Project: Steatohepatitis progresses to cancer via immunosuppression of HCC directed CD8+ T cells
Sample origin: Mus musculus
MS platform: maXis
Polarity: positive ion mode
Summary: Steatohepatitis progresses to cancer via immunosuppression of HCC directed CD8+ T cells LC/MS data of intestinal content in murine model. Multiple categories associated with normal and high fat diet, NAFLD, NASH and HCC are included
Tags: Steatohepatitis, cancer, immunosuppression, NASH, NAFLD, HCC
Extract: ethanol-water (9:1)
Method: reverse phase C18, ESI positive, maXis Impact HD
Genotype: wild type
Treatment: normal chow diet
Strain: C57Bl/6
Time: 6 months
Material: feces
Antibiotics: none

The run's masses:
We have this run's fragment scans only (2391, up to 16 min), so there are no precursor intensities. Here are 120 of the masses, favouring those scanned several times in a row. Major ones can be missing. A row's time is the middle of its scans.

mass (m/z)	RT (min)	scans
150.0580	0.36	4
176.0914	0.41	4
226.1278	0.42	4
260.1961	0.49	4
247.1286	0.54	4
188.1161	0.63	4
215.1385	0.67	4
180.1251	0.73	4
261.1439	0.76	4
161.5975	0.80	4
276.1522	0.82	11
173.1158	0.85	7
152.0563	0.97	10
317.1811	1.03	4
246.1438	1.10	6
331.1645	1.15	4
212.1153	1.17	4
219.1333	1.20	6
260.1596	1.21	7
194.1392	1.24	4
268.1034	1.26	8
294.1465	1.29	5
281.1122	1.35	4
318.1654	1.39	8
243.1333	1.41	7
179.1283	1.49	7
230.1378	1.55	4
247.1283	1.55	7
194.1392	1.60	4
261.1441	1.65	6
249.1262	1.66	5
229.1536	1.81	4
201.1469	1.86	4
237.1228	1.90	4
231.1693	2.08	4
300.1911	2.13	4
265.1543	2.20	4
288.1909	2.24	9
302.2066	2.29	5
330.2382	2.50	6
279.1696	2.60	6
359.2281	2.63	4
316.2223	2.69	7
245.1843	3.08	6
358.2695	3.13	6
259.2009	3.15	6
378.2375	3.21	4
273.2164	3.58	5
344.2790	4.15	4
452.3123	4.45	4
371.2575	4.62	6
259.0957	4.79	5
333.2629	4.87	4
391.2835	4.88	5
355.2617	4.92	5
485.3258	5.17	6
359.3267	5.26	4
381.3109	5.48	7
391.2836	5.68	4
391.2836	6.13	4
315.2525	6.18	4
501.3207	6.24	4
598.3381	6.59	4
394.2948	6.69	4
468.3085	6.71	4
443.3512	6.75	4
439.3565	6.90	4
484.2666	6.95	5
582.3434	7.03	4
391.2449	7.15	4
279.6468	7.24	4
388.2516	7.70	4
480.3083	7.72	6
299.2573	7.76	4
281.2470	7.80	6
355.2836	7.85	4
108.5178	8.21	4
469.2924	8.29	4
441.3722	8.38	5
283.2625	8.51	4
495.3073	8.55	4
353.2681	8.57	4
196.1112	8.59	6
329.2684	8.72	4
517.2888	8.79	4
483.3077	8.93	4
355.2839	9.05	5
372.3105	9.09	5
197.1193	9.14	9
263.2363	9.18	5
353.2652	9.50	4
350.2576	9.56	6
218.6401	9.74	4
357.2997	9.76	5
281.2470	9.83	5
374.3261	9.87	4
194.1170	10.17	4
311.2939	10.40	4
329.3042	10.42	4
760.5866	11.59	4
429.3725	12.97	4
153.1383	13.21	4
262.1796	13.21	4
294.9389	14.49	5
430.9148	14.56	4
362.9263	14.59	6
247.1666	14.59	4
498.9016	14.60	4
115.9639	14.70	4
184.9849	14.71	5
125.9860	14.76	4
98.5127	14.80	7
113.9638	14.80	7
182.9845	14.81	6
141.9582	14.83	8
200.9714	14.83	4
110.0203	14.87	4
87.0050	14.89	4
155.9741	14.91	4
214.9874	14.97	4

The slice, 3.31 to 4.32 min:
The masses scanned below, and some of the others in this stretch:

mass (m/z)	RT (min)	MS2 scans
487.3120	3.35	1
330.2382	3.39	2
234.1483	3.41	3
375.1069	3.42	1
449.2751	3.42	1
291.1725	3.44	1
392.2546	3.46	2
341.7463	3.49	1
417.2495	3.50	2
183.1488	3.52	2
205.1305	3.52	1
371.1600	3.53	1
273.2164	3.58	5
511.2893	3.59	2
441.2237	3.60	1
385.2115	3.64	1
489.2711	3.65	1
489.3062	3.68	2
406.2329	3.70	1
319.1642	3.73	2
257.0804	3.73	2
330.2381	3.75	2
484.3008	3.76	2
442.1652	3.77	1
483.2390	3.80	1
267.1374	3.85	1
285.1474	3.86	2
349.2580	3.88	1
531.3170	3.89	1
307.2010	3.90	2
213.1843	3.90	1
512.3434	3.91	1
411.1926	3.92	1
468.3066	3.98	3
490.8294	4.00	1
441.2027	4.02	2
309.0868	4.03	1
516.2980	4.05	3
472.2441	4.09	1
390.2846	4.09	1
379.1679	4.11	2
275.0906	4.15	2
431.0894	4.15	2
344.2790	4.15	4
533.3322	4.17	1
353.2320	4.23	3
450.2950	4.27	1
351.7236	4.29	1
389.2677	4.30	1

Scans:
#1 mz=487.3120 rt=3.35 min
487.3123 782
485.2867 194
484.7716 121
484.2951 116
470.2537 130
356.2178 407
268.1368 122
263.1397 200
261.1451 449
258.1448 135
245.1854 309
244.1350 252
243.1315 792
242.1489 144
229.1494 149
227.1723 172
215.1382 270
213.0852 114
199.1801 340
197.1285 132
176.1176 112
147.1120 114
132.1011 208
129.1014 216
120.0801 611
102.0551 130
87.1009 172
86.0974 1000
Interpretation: Assigned ions: 356.2178 C17H30N3O5+, 261.1451 C11H21N2O5+, 245.1854 C12H25N2O3+, 215.1382 C10H19N2O3+, 199.1801 C11H23N2O+, 120.0801 C8H10N+. Best ion formula, uncertain: C23H43N4O7+. Confidence 0.83.

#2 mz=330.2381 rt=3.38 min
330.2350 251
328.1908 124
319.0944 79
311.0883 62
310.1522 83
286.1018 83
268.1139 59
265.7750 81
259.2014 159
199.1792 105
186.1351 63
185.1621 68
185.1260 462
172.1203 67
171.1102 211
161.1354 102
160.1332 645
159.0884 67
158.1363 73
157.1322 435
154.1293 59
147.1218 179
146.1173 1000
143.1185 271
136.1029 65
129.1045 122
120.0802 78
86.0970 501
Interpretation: Ion C16H32N3O4+, likely [M+H]+ of C16H31N3O4; structure open. Confidence 0.72.

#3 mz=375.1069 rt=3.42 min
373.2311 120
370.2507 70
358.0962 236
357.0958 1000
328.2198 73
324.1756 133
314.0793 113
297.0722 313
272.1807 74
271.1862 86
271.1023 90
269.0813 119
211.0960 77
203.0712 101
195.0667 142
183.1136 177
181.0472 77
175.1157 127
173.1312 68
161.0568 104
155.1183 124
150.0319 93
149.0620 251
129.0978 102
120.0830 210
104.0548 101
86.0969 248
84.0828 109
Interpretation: Precursor loses H2O to 357.0958. Small ions: 155.1183 C8H15N2O+, 86.0969 C5H12N+. Tentative formulas, best first: C12H19N6O6S+, score 0.10.

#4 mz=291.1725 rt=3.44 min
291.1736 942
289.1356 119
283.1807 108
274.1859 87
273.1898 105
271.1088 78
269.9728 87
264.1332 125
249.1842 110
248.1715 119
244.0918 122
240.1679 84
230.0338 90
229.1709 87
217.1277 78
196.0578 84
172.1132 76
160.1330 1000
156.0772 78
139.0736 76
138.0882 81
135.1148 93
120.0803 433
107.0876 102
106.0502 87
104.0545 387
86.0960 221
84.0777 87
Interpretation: Small ions: 106.0502 C3H8NO3+, 86.0960 C5H12N+.

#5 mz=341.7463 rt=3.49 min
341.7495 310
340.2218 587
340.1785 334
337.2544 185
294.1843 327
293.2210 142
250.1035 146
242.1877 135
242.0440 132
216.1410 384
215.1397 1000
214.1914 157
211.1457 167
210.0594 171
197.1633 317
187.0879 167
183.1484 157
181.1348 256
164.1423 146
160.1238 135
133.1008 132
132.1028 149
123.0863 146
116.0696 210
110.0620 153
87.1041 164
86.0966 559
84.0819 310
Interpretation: Small ions: 133.1008 C10H13+, 116.0696 C5H10NO2+, 86.0966 C5H12N+.

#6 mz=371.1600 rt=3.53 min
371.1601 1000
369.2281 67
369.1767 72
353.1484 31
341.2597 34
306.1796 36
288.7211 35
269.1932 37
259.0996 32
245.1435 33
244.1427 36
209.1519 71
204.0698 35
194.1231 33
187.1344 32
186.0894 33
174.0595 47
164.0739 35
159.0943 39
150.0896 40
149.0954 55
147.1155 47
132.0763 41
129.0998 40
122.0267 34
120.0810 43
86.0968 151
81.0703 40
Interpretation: Precursor loses H2O to 353.1484. Small ions: 120.0810 C8H10N+, 86.0968 C5H12N+, 81.0703 C6H9+.

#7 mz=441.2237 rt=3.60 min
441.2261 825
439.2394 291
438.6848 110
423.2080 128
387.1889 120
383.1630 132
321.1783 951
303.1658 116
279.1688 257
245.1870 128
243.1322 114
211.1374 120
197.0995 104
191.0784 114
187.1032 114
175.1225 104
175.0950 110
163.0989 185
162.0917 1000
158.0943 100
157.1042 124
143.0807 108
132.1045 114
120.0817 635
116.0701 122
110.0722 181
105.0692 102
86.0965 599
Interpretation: Small ions: 143.0807 C6H11N2O2+, 116.0701 C5H10NO2+, 105.0692 C8H9+, 86.0965 C5H12N+.

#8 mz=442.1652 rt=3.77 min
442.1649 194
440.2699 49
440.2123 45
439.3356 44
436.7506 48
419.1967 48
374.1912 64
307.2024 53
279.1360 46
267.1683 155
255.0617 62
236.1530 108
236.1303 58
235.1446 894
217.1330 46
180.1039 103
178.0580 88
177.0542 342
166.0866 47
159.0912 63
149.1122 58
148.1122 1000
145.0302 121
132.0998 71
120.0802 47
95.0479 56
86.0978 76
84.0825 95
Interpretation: Small ions: 159.0912 C10H11N2+, 148.1122 C10H14N+.

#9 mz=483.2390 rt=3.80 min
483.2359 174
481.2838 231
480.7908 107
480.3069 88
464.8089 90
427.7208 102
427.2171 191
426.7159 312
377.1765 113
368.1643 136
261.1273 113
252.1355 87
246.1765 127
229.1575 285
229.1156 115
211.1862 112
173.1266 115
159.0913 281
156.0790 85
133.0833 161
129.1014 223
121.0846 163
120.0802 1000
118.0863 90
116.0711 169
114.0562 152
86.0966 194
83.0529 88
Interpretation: Small ions: 159.0913 C10H11N2+, 120.0802 C8H10N+, 118.0863 C5H12NO2+, 116.0711 C5H10NO2+, 86.0966 C5H12N+.

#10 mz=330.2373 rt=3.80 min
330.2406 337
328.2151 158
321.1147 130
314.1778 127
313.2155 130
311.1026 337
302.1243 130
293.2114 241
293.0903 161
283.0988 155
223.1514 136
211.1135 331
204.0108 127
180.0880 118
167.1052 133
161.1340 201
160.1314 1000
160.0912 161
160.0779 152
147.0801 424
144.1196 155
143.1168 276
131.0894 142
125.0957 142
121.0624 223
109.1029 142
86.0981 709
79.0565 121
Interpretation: Best ion formula, uncertain: C16H32N3O4+. This scan alone may not settle the call. Some main peaks are unassigned, so the spectrum may be mixed.

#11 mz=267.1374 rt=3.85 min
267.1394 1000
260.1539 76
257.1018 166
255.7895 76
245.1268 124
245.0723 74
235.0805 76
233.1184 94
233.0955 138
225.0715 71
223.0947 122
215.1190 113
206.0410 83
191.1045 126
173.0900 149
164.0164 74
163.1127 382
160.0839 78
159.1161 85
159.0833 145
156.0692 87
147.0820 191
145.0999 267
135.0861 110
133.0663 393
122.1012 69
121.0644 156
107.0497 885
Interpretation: Best ion formula, uncertain: C18H19O2+. This scan alone may not settle the call.

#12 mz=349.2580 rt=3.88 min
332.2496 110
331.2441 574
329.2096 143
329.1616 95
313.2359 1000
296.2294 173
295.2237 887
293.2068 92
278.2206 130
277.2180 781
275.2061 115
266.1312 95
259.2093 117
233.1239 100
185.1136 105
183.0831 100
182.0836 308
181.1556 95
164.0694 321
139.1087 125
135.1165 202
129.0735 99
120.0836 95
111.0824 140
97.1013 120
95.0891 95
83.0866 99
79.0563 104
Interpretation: Precursor loses 2 H2O to 313.2359. Best ion formula, uncertain: C18H37O6+. This scan alone may not settle the call.

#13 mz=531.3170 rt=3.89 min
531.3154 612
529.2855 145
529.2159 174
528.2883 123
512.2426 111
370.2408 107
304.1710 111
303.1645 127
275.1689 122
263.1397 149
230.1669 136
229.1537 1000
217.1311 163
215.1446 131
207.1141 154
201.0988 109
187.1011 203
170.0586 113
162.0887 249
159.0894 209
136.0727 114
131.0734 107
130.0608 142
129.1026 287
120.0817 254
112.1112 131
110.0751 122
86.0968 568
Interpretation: Best ion formula, uncertain: C28H43N4O6+. Confidence 0.59.
Ranked candidates for C28H42N4O6 [M+H]+:
- 10% CCC(C)C(NC(=O)C(CCc1ccccc1)NC=O)C(=O)NCC(=O)NC(CC(C)C)C(=O)C1(C)CO1
- 5% CC(=CO)C(=O)C(CC(C)C)NC(=O)CNC(=O)C(CC(C)C)NC(=O)C(CCc1ccccc1)NC=O
- 4% CCCCC(C)C1CC(=O)NC(Cc2ccccc2)C(=O)NC(CC(N)=O)C(=O)NC(CC(C)C)C(=O)O1
- 81% something else

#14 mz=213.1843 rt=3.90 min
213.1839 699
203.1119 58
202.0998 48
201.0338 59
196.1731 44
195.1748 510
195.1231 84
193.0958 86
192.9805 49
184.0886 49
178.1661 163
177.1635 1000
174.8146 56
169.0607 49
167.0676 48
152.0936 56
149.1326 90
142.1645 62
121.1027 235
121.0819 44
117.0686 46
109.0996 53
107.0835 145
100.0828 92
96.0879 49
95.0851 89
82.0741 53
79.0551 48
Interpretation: Precursor loses H2O to 195.1748, 2 H2O to 177.1635. Ion C13H25O2+, likely [M+H]+ of C13H24O2; structure open. Confidence 0.82.
Ranked candidates for C13H24O2 [M+H]+:
- 9% delta-Tridecalactone, CCCCCCCCC1CCCC(=O)O1
- 9% 4-(3-hydroxybutyl)-3,5,5-trimethylcyclohex-3-en-1-ol, CC1=C(CCC(C)O)C(C)(C)CC(O)C1
- 82% something else

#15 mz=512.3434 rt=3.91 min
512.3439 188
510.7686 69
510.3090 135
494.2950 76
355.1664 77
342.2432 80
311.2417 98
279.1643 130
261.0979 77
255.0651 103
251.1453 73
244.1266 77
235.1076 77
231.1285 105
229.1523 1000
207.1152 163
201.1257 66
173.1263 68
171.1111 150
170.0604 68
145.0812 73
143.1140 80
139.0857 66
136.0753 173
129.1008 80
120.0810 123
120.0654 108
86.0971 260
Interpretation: Small ions: 120.0810 C8H10N+, 120.0654 C4H10NO3+, 86.0971 C5H12N+.

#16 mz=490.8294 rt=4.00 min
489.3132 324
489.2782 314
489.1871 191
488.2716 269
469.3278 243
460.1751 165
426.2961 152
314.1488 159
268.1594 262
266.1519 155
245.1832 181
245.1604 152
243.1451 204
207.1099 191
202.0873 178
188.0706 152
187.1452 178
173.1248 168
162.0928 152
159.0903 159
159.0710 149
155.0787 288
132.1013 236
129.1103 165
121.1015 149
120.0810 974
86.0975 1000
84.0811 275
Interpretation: Small ions: 121.1015 C9H13+, 120.0810 C8H10N+, 84.0811 C5H10N+.

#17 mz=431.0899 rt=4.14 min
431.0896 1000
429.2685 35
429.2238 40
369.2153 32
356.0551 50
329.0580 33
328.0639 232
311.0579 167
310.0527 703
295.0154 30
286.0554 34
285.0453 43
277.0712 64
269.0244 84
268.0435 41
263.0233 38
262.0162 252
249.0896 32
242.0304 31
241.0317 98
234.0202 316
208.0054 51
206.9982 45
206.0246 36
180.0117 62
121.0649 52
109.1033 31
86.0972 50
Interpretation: Small ions: 121.0649 C8H9O+, 86.0972 C5H12N+. Tentative formulas, best first: C20H19N2O7S+, score 0.23.

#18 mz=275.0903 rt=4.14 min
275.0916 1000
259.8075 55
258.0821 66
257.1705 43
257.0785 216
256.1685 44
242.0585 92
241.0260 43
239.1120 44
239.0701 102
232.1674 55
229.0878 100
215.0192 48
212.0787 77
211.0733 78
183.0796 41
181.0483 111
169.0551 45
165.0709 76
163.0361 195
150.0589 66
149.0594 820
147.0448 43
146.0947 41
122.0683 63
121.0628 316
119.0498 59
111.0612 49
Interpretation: Precursor loses 2 H2O to 239.0701. Ion C15H15O5+, likely [M+H]+ of C15H14O5; structure open. Confidence 0.75.
Ranked candidates for C15H14O5 [M+H]+:
- 8% Luteoliflavan, Oc1cc(O)c2c(c1)OC(c1ccc(O)c(O)c1)CC2
- 5% 2-(2-methoxyphenyl)-1-(2,3,4-trihydroxyphenyl)ethanone, COc1ccccc1CC(=O)c1ccc(O)c(O)c1O
- 87% something else

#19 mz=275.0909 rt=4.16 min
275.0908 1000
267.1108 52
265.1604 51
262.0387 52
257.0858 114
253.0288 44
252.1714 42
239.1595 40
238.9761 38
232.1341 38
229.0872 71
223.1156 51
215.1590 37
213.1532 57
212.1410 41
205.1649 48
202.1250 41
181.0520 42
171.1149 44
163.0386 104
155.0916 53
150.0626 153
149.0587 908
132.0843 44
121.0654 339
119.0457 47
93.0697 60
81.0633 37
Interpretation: Composition C15H15O5+; not identified further. This scan alone may not settle the call. Confidence 0.93.

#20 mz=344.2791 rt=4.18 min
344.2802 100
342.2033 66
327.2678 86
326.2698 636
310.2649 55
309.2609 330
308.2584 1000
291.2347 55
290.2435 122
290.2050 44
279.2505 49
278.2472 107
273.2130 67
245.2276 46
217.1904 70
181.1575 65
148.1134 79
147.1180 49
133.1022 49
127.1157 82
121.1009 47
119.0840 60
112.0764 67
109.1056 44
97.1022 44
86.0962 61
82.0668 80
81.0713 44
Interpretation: Precursor loses H2O to 326.2698, 2 H2O to 308.2584. Composition C19H38NO4+; not identified further. This scan alone may not settle the call. Confidence 0.97.

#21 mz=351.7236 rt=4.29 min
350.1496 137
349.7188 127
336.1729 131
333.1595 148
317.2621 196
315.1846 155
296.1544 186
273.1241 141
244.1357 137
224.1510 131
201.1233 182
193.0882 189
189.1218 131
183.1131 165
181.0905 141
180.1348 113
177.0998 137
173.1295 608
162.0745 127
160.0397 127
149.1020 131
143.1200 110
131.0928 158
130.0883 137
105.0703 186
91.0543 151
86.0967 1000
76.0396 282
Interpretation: Small ions: 105.0703 C8H9+, 91.0543 C7H7+, 86.0967 C5H12N+, 76.0396 C2H6NO2+.

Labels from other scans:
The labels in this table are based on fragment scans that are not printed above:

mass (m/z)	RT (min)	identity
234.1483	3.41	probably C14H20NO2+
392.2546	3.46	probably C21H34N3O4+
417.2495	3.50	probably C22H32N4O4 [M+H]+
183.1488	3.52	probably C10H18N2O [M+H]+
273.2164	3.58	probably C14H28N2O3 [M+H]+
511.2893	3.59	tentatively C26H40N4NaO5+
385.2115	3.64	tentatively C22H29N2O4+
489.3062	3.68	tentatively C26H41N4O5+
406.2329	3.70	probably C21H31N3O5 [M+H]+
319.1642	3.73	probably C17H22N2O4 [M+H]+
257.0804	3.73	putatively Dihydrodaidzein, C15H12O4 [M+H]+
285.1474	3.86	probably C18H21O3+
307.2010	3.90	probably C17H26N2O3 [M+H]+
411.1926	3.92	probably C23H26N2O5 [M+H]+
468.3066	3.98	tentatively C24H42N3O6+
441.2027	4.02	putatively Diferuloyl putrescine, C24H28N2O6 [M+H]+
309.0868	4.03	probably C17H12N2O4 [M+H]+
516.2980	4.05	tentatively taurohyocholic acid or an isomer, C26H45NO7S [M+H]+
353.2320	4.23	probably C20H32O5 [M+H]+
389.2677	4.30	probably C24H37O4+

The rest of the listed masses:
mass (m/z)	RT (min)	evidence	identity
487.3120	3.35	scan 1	tentatively C23H43N4O7+
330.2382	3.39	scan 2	probably C16H31N3O4 [M+H]+
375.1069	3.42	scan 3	unknown
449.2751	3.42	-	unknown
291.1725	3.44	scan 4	unknown
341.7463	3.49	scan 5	unknown
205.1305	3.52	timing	probably [M+Na]+ of the molecule that gives 183.1488 (C10H18N2O)
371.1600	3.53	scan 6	unknown
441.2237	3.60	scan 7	unknown
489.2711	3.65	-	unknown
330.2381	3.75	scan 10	tentatively C16H32N3O4+ (the spectrum may be mixed)
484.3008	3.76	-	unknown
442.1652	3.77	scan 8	unknown
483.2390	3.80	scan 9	unknown
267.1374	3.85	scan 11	tentatively C18H19O2+
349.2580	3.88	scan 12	tentatively C18H37O6+
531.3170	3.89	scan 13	tentatively C28H43N4O6+
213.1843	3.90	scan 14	probably C13H24O2 [M+H]+
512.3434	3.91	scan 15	unknown
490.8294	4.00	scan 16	unknown
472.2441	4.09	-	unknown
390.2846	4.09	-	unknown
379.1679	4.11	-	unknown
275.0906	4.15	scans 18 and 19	probably C15H14O5 [M+H]+
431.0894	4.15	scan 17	unknown
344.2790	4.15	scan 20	probably C19H38NO4+
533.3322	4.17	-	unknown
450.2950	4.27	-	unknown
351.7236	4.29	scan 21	unknown

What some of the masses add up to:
- At 3.52 min, 2 masses probably come from one molecule, C10H18N2O: 183.1488 [M+H]+ and 205.1305 [M+Na]+.